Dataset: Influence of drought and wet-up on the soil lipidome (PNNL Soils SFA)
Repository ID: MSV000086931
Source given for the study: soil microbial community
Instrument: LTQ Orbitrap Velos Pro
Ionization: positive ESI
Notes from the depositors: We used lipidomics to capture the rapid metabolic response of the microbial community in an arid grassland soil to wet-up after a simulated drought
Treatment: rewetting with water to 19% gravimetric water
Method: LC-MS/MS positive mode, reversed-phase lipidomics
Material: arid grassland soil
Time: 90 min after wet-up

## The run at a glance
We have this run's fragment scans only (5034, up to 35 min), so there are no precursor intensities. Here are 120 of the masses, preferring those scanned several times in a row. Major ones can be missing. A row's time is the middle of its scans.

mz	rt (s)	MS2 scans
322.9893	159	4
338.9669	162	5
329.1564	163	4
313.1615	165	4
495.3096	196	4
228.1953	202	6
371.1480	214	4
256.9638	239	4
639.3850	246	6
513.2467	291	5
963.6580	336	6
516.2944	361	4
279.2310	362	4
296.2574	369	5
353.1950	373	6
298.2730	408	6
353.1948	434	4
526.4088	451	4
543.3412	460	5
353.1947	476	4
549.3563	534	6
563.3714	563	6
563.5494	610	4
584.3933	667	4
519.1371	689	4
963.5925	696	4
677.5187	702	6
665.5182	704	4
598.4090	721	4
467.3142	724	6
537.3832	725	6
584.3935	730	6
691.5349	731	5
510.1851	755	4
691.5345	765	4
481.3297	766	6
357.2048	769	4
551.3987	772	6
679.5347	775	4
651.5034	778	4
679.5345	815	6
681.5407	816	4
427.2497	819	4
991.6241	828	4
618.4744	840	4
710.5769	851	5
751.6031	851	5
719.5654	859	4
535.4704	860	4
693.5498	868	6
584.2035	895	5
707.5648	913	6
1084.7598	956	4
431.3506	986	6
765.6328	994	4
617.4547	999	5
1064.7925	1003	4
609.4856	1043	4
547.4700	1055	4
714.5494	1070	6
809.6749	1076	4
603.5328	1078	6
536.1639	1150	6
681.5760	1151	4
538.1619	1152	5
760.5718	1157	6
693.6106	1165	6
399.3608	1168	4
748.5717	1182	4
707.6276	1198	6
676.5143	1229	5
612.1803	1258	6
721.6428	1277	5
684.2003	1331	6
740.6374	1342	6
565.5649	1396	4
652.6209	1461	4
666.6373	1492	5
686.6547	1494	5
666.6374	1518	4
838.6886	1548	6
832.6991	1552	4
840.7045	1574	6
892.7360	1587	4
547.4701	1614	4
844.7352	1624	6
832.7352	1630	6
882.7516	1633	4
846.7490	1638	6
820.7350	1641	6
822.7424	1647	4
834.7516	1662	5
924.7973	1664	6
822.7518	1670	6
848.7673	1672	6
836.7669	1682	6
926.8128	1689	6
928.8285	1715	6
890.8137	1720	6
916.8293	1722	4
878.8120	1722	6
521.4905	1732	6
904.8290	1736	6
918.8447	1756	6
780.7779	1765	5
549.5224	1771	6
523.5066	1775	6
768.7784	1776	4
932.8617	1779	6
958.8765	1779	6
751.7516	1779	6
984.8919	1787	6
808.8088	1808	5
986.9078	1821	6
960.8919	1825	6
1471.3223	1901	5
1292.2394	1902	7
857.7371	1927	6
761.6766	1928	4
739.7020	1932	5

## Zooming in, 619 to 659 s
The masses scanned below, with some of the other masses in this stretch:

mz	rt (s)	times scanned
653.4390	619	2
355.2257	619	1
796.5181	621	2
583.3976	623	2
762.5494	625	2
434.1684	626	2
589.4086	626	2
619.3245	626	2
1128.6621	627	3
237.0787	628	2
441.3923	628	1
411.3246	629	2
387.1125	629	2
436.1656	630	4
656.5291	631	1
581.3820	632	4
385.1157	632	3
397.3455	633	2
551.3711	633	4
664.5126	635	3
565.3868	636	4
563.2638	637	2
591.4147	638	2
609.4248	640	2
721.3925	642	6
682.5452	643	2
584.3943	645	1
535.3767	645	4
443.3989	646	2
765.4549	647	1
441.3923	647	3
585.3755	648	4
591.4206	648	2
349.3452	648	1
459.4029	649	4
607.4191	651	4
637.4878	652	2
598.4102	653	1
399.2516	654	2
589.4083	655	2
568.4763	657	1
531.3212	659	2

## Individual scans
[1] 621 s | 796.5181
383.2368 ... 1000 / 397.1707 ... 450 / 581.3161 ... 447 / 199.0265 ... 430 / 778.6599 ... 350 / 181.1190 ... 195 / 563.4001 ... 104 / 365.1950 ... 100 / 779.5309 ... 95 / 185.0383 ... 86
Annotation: Tentative composition C43H74NO12+.
Peak formulas, by exact mass:
  365.1950 C20H29O6+
  383.2368 C28H31O+
  397.1707 C16H29O11+
  581.3161 C30H47NO10+•

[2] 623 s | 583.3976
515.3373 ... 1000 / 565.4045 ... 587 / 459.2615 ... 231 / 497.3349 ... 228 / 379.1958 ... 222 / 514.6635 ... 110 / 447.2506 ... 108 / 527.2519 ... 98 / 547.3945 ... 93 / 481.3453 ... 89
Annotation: Tentative composition C36H55O6+. Some main peaks are unassigned, so the spectrum may be mixed.

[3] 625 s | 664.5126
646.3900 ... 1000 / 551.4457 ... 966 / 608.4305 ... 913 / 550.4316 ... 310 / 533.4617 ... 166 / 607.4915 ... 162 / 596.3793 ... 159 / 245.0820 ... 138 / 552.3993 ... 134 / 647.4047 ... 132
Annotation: Tentative composition C39H70NO7+. A better scan would help confirm this.

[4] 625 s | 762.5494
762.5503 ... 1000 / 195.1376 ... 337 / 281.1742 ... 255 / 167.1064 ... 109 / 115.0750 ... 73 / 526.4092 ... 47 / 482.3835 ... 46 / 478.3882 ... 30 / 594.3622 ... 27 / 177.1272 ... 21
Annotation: By mass alone: 115.0750 C6H11O2+.

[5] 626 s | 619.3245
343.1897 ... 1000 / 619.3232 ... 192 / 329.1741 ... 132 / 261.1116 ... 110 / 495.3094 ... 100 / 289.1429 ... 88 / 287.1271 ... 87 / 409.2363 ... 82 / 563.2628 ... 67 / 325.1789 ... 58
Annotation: Formula candidates: C37H47O8+, score 0.63. Top candidate: [M+H]+ of C37H46O8. Assuming C37H47O8+: assigned product ions: 563.2628 C33H39O8+, 495.3094 C31H43O5+, 409.2363 C26H33O4+, 343.1897 C21H27O4+, 329.1741 C20H25O4+, 325.1789 C21H25O3+, 289.1429 C17H21O4+, 287.1271 C17H19O4+, 261.1116 C15H17O4+.

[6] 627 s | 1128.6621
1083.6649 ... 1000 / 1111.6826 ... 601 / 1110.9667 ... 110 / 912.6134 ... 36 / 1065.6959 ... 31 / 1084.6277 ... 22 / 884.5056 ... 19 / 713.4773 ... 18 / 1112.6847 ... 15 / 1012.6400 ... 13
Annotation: [M+NH4]+ of C54H90N6O18, probably valinomycin, CC1OC(=O)C(C(C)C)N=C(O)C(C(C)C)OC(=O)C(C(C)C)N=C(O)C(C)OC(=O)C(C(C)C)N=C(O)C(C(C)C)OC(=O)C(C(C)C)N=C(O)C(C)OC(=O)C(C(C)C)N=C(O)C(C(C)C)OC(=O)C(C(C)C)N=C1O. Likely class: Peptidomimetics. A better scan would help confirm this.
Peak formulas, by exact mass:
  1083.6649 C53H93N7O16+•
Candidates for C54H90N6O18 [M+NH4]+, with the chance of each:
  valinomycin, CC1OC(=O)C(C(C)C)N=C(O)C(C(C)C)OC(=O)C(C(C)C)N=C(O)C(C)OC(=O)C(C(C)C)N=C(O)C(C(C)C)OC(=O)C(C(C)C)N=C(O)C(C)OC(=O)C(C(C)C)N=C(O)C(C(C)C)OC(=O)C(C(C)C)N=C1O: 82%
  other: 18%

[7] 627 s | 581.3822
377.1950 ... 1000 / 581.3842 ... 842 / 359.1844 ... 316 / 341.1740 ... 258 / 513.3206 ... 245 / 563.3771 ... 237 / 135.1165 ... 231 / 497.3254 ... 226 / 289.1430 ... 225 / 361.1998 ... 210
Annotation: Tentative composition C36H53O6+.
Peak formulas, by exact mass:
  135.1165 C10H15+
  289.1430 C17H21O4+
  341.1740 C21H25O4+
  359.1844 C21H27O5+
  361.1998 C21H29O5+
  377.1950 C21H29O6+
  497.3254 C31H45O5+ (C5H8O lost)
  513.3206 C31H45O6+ (C5H8 lost)
  581.3842 C36H53O6+ (precursor)

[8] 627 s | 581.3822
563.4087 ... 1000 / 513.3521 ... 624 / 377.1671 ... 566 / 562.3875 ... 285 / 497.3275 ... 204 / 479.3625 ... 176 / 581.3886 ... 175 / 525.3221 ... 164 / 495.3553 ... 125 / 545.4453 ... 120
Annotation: Tentative composition C36H53O6+. A better scan would help confirm this. Some main peaks are unassigned, so the spectrum may be mixed.

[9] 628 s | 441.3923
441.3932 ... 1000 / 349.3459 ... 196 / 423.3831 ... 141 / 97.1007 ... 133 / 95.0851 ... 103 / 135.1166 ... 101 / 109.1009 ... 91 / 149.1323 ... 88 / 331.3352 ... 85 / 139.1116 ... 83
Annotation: Tentatively the lipid MG 24:1 (C27H52O4, [M+H]+).
Peak formulas, by exact mass:
  95.0851 C7H11+
  97.1007 C7H13+
  109.1009 C8H13+
  135.1166 C10H15+
  139.1116 C9H15O+
  149.1323 C11H17+
  331.3352 C24H43+
  349.3459 C24H45O+ (C3H8O3 lost)
  423.3831 C27H51O3+ (H2O lost)
  441.3932 C27H53O4+ (precursor)

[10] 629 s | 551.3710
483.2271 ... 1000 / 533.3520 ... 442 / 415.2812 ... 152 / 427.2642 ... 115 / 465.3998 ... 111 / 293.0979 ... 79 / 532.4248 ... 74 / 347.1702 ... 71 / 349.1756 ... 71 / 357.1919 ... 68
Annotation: Tentative composition C35H51O5+. A better scan would help confirm this. Some main peaks are unassigned, so the spectrum may be mixed.

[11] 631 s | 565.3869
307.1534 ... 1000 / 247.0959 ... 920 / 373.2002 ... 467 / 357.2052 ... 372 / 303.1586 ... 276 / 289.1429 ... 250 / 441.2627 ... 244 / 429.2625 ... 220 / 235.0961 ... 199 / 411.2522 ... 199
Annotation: C36H53O5+; most likely C36H52O5 as [M+H]+. No structure assigned. Likely class: Prenol lipids.
Peak formulas, by exact mass:
  235.0961 C13H15O4+
  247.0959 C14H15O4+
  289.1429 C17H21O4+
  303.1586 C18H23O4+
  307.1534 C17H23O5+
  357.2052 C22H29O4+
  373.2002 C22H29O5+
  411.2522 C26H35O4+
  429.2625 C26H37O5+
  441.2627 C27H37O5+

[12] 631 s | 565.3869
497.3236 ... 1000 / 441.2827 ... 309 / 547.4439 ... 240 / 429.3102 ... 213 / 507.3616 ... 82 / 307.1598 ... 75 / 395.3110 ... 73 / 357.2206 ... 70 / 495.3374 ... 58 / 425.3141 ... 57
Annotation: Composition C36H53O5+; not identified further. Likely class: Prenol lipids. A better scan would help confirm this.
Peak formulas, by exact mass:
  497.3236 C31H45O5+ (C5H8 lost)

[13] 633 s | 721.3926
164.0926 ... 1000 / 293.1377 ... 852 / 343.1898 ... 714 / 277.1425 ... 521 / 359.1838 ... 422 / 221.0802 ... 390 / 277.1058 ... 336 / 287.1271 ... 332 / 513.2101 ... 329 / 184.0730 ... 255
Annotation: By mass alone: 164.0926 C7H10N5+.

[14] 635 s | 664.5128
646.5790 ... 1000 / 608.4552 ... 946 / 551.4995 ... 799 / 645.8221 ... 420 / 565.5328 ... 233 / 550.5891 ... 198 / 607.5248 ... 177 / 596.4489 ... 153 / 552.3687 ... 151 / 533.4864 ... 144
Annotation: Tentative composition C39H70NO7+. A better scan would help confirm this.

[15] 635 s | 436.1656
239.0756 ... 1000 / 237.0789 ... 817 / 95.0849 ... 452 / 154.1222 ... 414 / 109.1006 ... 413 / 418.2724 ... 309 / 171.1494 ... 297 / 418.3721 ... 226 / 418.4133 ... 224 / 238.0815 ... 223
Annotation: By mass alone: 171.1494 C9H19N2O+, 154.1222 C9H16NO+, 109.1006 C8H13+, 95.0849 C7H11+.

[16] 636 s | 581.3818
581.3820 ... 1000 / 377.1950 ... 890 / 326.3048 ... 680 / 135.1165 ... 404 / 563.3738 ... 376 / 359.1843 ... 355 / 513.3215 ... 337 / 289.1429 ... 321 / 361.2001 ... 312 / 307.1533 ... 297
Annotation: Tentative composition C36H53O6+.
Peak formulas, by exact mass:
  135.1165 C10H15+
  289.1429 C17H21O4+
  307.1533 C17H23O5+
  359.1843 C21H27O5+
  361.2001 C21H29O5+
  377.1950 C21H29O6+
  513.3215 C31H45O6+ (C5H8 lost)
  563.3738 C36H51O5+ (H2O lost)
  581.3820 C36H53O6+ (precursor)

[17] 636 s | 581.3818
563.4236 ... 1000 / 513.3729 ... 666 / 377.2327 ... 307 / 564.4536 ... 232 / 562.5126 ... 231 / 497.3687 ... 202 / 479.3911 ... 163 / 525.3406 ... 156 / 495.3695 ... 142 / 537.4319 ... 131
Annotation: Tentative composition C36H53O6+. A better scan would help confirm this. Some main peaks are unassigned, so the spectrum may be mixed.

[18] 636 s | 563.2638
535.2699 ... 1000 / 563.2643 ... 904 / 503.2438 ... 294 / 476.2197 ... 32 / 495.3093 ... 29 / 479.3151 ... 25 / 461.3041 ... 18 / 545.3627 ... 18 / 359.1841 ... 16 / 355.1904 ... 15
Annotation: Tentative composition C34H35N4O4+. Likely class: Tetrapyrroles and derivatives.
Peak formulas, by exact mass:
  503.2438 C32H31N4O2+ (C2H4O2 lost)
  535.2699 C33H35N4O3+ (CO lost)
  563.2643 C34H35N4O4+ (precursor)
Candidates for C34H34N4O4 [M+H]+, with the chance of each:
  C=CC1=C(C)c2cc3[nH]c(cc4nc(cc5[nH]c(cc1n2)c(C)c5CCC(=O)O)C(CCOC=O)=C4C)c(C)c3C=C: 20%
  other: 80%

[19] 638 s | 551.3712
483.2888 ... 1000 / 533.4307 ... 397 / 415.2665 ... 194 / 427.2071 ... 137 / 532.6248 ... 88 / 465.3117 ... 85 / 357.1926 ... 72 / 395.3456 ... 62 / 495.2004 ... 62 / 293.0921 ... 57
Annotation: Tentative composition C35H51O5+. A better scan would help confirm this. Some main peaks are unassigned, so the spectrum may be mixed.

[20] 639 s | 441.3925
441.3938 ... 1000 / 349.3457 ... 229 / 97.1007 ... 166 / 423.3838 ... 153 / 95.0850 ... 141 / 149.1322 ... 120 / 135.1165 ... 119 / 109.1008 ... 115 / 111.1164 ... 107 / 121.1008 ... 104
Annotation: Tentatively the lipid MG 24:1 (C27H52O4, [M+H]+).
Peak formulas, by exact mass:
  95.0850 C7H11+
  97.1007 C7H13+
  109.1008 C8H13+
  111.1164 C8H15+
  121.1008 C9H13+
  135.1165 C10H15+
  149.1322 C11H17+
  349.3457 C24H45O+ (C3H8O3 lost)
  423.3838 C27H51O3+ (H2O lost)
  441.3938 C27H53O4+ (precursor)

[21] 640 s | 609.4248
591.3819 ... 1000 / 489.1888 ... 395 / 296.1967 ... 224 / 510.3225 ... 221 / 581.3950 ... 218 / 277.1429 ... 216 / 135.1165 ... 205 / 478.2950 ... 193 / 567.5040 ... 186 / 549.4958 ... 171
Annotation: Losses from the precursor: C2H4 to 581.3950. By mass alone: 135.1165 C10H15+.

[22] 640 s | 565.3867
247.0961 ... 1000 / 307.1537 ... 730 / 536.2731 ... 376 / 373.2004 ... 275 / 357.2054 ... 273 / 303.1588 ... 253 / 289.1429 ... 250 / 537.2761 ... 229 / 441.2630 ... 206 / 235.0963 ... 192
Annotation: C36H53O5+; most likely C36H52O5 as [M+H]+. No structure assigned. Likely class: Prenol lipids.
Peak formulas, by exact mass:
  235.0963 C13H15O4+
  247.0961 C14H15O4+
  289.1429 C17H21O4+
  303.1588 C18H23O4+
  307.1537 C17H23O5+
  357.2054 C22H29O4+
  373.2004 C22H29O5+
  441.2630 C27H37O5+

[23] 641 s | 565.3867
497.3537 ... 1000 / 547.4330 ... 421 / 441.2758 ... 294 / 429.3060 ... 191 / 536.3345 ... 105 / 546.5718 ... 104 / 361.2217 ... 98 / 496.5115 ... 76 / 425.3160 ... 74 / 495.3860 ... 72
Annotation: Composition C36H53O5+; not identified further. A better scan would help confirm this. Some main peaks are unassigned, so the spectrum may be mixed.

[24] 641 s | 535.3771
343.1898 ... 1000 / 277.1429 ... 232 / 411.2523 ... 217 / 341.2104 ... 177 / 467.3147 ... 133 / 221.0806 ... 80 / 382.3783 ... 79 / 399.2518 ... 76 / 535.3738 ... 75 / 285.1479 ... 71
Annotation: Tentative composition C35H51O4+. Likely class: Prenol lipids.
Peak formulas, by exact mass:
  221.0806 C12H13O4+
  277.1429 C16H21O4+
  285.1479 C18H21O3+
  341.2104 C22H29O3+
  343.1898 C21H27O4+
  399.2518 C25H35O4+
  411.2523 C26H35O4+
  467.3147 C30H43O4+ (C5H8 lost)
  535.3738 C35H51O4+ (precursor)

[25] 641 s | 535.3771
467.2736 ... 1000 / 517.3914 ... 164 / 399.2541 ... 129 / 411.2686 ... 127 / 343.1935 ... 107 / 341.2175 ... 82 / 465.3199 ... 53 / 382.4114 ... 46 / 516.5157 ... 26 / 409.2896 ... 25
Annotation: Tentative composition C35H51O4+. A better scan would help confirm this. Some main peaks are unassigned, so the spectrum may be mixed.

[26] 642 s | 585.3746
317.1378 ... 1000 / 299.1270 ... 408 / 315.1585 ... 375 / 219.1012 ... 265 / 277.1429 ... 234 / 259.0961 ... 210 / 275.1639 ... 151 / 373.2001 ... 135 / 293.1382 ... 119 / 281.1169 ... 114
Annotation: Tentative composition C35H53O7+.
Peak formulas, by exact mass:
  219.1012 C13H15O3+
  259.0961 C15H15O4+
  275.1639 C17H23O3+
  277.1429 C16H21O4+
  281.1169 C18H17O3+
  293.1382 C16H21O5+
  299.1270 C18H19O4+
  315.1585 C19H23O4+
  317.1378 C18H21O5+
  373.2001 C22H29O5+

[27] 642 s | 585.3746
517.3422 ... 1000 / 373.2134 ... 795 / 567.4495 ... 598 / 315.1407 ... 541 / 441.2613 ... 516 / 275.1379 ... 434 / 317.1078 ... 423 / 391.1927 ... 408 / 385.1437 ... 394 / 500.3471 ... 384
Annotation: Tentative composition C35H53O7+. A better scan would help confirm this. Some main peaks are unassigned, so the spectrum may be mixed.

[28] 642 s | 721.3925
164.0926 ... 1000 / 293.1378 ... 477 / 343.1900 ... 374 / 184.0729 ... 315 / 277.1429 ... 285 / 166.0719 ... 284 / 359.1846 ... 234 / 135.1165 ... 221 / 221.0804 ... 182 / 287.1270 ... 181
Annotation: By mass alone: 166.0719 C6H8N5O+, 164.0926 C7H10N5+, 135.1165 C10H15+.

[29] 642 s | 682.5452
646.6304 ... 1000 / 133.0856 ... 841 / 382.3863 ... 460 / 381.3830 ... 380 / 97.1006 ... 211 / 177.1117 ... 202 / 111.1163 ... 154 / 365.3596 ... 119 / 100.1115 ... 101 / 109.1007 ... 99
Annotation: Reads as inorganic or metal-containing ion. A better scan would help confirm this.

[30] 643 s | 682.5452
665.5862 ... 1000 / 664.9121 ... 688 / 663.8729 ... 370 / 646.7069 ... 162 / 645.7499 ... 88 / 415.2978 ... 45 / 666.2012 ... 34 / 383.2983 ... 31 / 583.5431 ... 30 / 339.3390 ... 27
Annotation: Reads as inorganic or metal-containing ion.

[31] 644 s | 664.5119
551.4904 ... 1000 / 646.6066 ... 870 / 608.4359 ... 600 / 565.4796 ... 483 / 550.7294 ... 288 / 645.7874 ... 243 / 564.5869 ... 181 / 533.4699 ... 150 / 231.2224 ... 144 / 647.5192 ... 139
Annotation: Tentative composition C39H70NO7+. A better scan would help confirm this.

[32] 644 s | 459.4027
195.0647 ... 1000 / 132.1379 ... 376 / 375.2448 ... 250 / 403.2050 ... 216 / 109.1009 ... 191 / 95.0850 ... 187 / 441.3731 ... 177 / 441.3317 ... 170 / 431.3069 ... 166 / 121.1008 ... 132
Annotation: Tentative composition C27H55O5+. A better scan would help confirm this.

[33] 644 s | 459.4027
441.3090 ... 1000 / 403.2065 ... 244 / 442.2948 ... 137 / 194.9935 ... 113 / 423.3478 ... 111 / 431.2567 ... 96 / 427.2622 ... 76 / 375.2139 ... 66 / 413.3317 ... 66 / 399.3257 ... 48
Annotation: Tentative composition C27H55O5+. A better scan would help confirm this. Some main peaks are unassigned, so the spectrum may be mixed.

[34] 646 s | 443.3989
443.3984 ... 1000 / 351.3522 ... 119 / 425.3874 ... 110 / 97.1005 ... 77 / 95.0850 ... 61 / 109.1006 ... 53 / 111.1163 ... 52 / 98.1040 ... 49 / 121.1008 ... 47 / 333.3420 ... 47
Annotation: Tentative composition C27H53O4+. What was isolated is the M+2 isotope of that ion.

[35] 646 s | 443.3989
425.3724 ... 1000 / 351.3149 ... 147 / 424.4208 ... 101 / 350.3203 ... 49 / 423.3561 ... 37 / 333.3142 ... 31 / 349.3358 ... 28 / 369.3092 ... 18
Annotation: Tentative composition C27H53O4+. What was isolated is the M+2 isotope of that ion.

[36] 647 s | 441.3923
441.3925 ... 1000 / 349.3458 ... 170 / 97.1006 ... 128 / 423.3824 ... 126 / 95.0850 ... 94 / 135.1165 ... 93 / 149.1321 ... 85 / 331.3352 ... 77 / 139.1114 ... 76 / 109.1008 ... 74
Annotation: Tentatively the lipid MG 24:1 (C27H52O4, [M+H]+).
Peak formulas, by exact mass:
  95.0850 C7H11+
  97.1006 C7H13+
  109.1008 C8H13+
  135.1165 C10H15+
  139.1114 C9H15O+
  149.1321 C11H17+
  331.3352 C24H43+
  349.3458 C24H45O+ (C3H8O3 lost)
  423.3824 C27H51O3+ (H2O lost)
  441.3925 C27H53O4+ (precursor)

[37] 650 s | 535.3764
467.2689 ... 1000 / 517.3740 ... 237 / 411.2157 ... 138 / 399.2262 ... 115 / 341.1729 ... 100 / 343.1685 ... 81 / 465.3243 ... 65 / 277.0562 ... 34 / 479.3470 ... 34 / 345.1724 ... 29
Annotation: Tentative composition C35H51O4+. A better scan would help confirm this. Some main peaks are unassigned, so the spectrum may be mixed.

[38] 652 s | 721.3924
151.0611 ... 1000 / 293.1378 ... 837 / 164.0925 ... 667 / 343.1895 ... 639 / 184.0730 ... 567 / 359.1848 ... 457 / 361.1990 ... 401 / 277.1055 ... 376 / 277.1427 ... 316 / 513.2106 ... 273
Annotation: By mass alone: 164.0925 C7H10N5+, 151.0611 C6H7N4O+.

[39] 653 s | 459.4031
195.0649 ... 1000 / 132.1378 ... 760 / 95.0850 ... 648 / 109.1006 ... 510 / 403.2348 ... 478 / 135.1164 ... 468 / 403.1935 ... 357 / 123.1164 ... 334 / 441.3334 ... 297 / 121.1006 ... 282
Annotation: Tentative composition C27H55O5+. A better scan would help confirm this.
Peak formulas, by exact mass:
  95.0850 C7H11+
  109.1006 C8H13+
  121.1006 C9H13+
  123.1164 C9H15+
  135.1164 C10H15+

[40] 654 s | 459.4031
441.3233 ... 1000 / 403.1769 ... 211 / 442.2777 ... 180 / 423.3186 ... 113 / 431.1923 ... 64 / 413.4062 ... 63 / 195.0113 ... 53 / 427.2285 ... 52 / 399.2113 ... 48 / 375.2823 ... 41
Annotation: Tentative composition C27H55O5+. A better scan would help confirm this. Some main peaks are unassigned, so the spectrum may be mixed.

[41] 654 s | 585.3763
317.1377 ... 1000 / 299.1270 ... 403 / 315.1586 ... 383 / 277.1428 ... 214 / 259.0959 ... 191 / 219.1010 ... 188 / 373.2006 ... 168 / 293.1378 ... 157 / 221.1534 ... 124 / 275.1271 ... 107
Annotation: Tentative composition C35H53O7+.
Peak formulas, by exact mass:
  219.1010 C13H15O3+
  221.1534 C14H21O2+
  259.0959 C15H15O4+
  275.1271 C16H19O4+
  277.1428 C16H21O4+
  293.1378 C16H21O5+
  299.1270 C18H19O4+
  315.1586 C19H23O4+
  317.1377 C18H21O5+
  373.2006 C22H29O5+

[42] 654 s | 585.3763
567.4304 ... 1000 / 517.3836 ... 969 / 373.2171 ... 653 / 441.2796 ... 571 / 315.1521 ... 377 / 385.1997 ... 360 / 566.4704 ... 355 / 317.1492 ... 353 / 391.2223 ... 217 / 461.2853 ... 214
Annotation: Tentative composition C35H53O7+. A better scan would help confirm this. Some main peaks are unassigned, so the spectrum may be mixed.

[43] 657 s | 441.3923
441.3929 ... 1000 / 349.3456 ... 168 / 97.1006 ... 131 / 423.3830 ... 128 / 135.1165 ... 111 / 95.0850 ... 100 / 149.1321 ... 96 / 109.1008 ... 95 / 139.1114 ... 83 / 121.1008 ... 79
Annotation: Tentatively the lipid MG 24:1 (C27H52O4, [M+H]+).
Peak formulas, by exact mass:
  95.0850 C7H11+
  97.1006 C7H13+
  109.1008 C8H13+
  121.1008 C9H13+
  135.1165 C10H15+
  139.1114 C9H15O+
  149.1321 C11H17+
  349.3456 C24H45O+ (C3H8O3 lost)
  423.3830 C27H51O3+ (H2O lost)
  441.3929 C27H53O4+ (precursor)

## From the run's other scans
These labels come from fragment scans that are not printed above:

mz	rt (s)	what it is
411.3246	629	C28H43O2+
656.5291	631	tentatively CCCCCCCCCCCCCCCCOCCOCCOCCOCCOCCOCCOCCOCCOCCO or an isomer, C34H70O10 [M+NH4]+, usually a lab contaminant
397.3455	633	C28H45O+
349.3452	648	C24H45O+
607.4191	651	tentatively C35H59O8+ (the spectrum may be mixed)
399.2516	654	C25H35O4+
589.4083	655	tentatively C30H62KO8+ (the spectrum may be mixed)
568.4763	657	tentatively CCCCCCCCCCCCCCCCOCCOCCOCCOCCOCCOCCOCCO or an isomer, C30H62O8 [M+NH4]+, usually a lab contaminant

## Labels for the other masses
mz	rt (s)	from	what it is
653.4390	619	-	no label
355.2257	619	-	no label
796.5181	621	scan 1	tentatively C43H74NO12+
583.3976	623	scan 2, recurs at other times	tentatively C36H55O6+ (the spectrum may be mixed) (perhaps background, or a peak's tail)
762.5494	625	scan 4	no label
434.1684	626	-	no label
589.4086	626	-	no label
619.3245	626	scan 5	no label
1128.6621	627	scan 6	likely valinomycin, C54H90N6O18 [M+NH4]+
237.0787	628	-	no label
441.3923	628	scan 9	tentatively MG 24:1, C27H52O4 [M+H]+
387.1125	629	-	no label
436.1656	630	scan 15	no label
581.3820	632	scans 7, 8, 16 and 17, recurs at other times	tentatively C36H53O6+ (perhaps background, or a peak's tail)
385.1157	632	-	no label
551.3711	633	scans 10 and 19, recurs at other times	tentatively C35H51O5+ (the spectrum may be mixed) (perhaps background, or a peak's tail)
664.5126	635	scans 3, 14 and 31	tentatively C39H70NO7+
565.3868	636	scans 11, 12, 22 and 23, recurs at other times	probably C36H52O5 [M+H]+ (perhaps background, or a peak's tail)
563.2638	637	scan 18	tentatively C34H35N4O4+
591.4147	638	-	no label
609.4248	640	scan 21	no label
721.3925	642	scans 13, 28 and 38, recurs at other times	no label (perhaps background, or a peak's tail)
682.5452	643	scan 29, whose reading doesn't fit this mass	no label
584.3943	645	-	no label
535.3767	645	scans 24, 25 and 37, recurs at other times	tentatively C35H51O4+ (perhaps background, or a peak's tail)
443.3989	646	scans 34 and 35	perhaps an isotope peak of C27H53O4+
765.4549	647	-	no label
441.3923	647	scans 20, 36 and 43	tentatively MG 24:1, C27H52O4 [M+H]+
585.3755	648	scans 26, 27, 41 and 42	tentatively C35H53O7+
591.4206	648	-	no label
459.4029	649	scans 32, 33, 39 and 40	tentatively C27H55O5+
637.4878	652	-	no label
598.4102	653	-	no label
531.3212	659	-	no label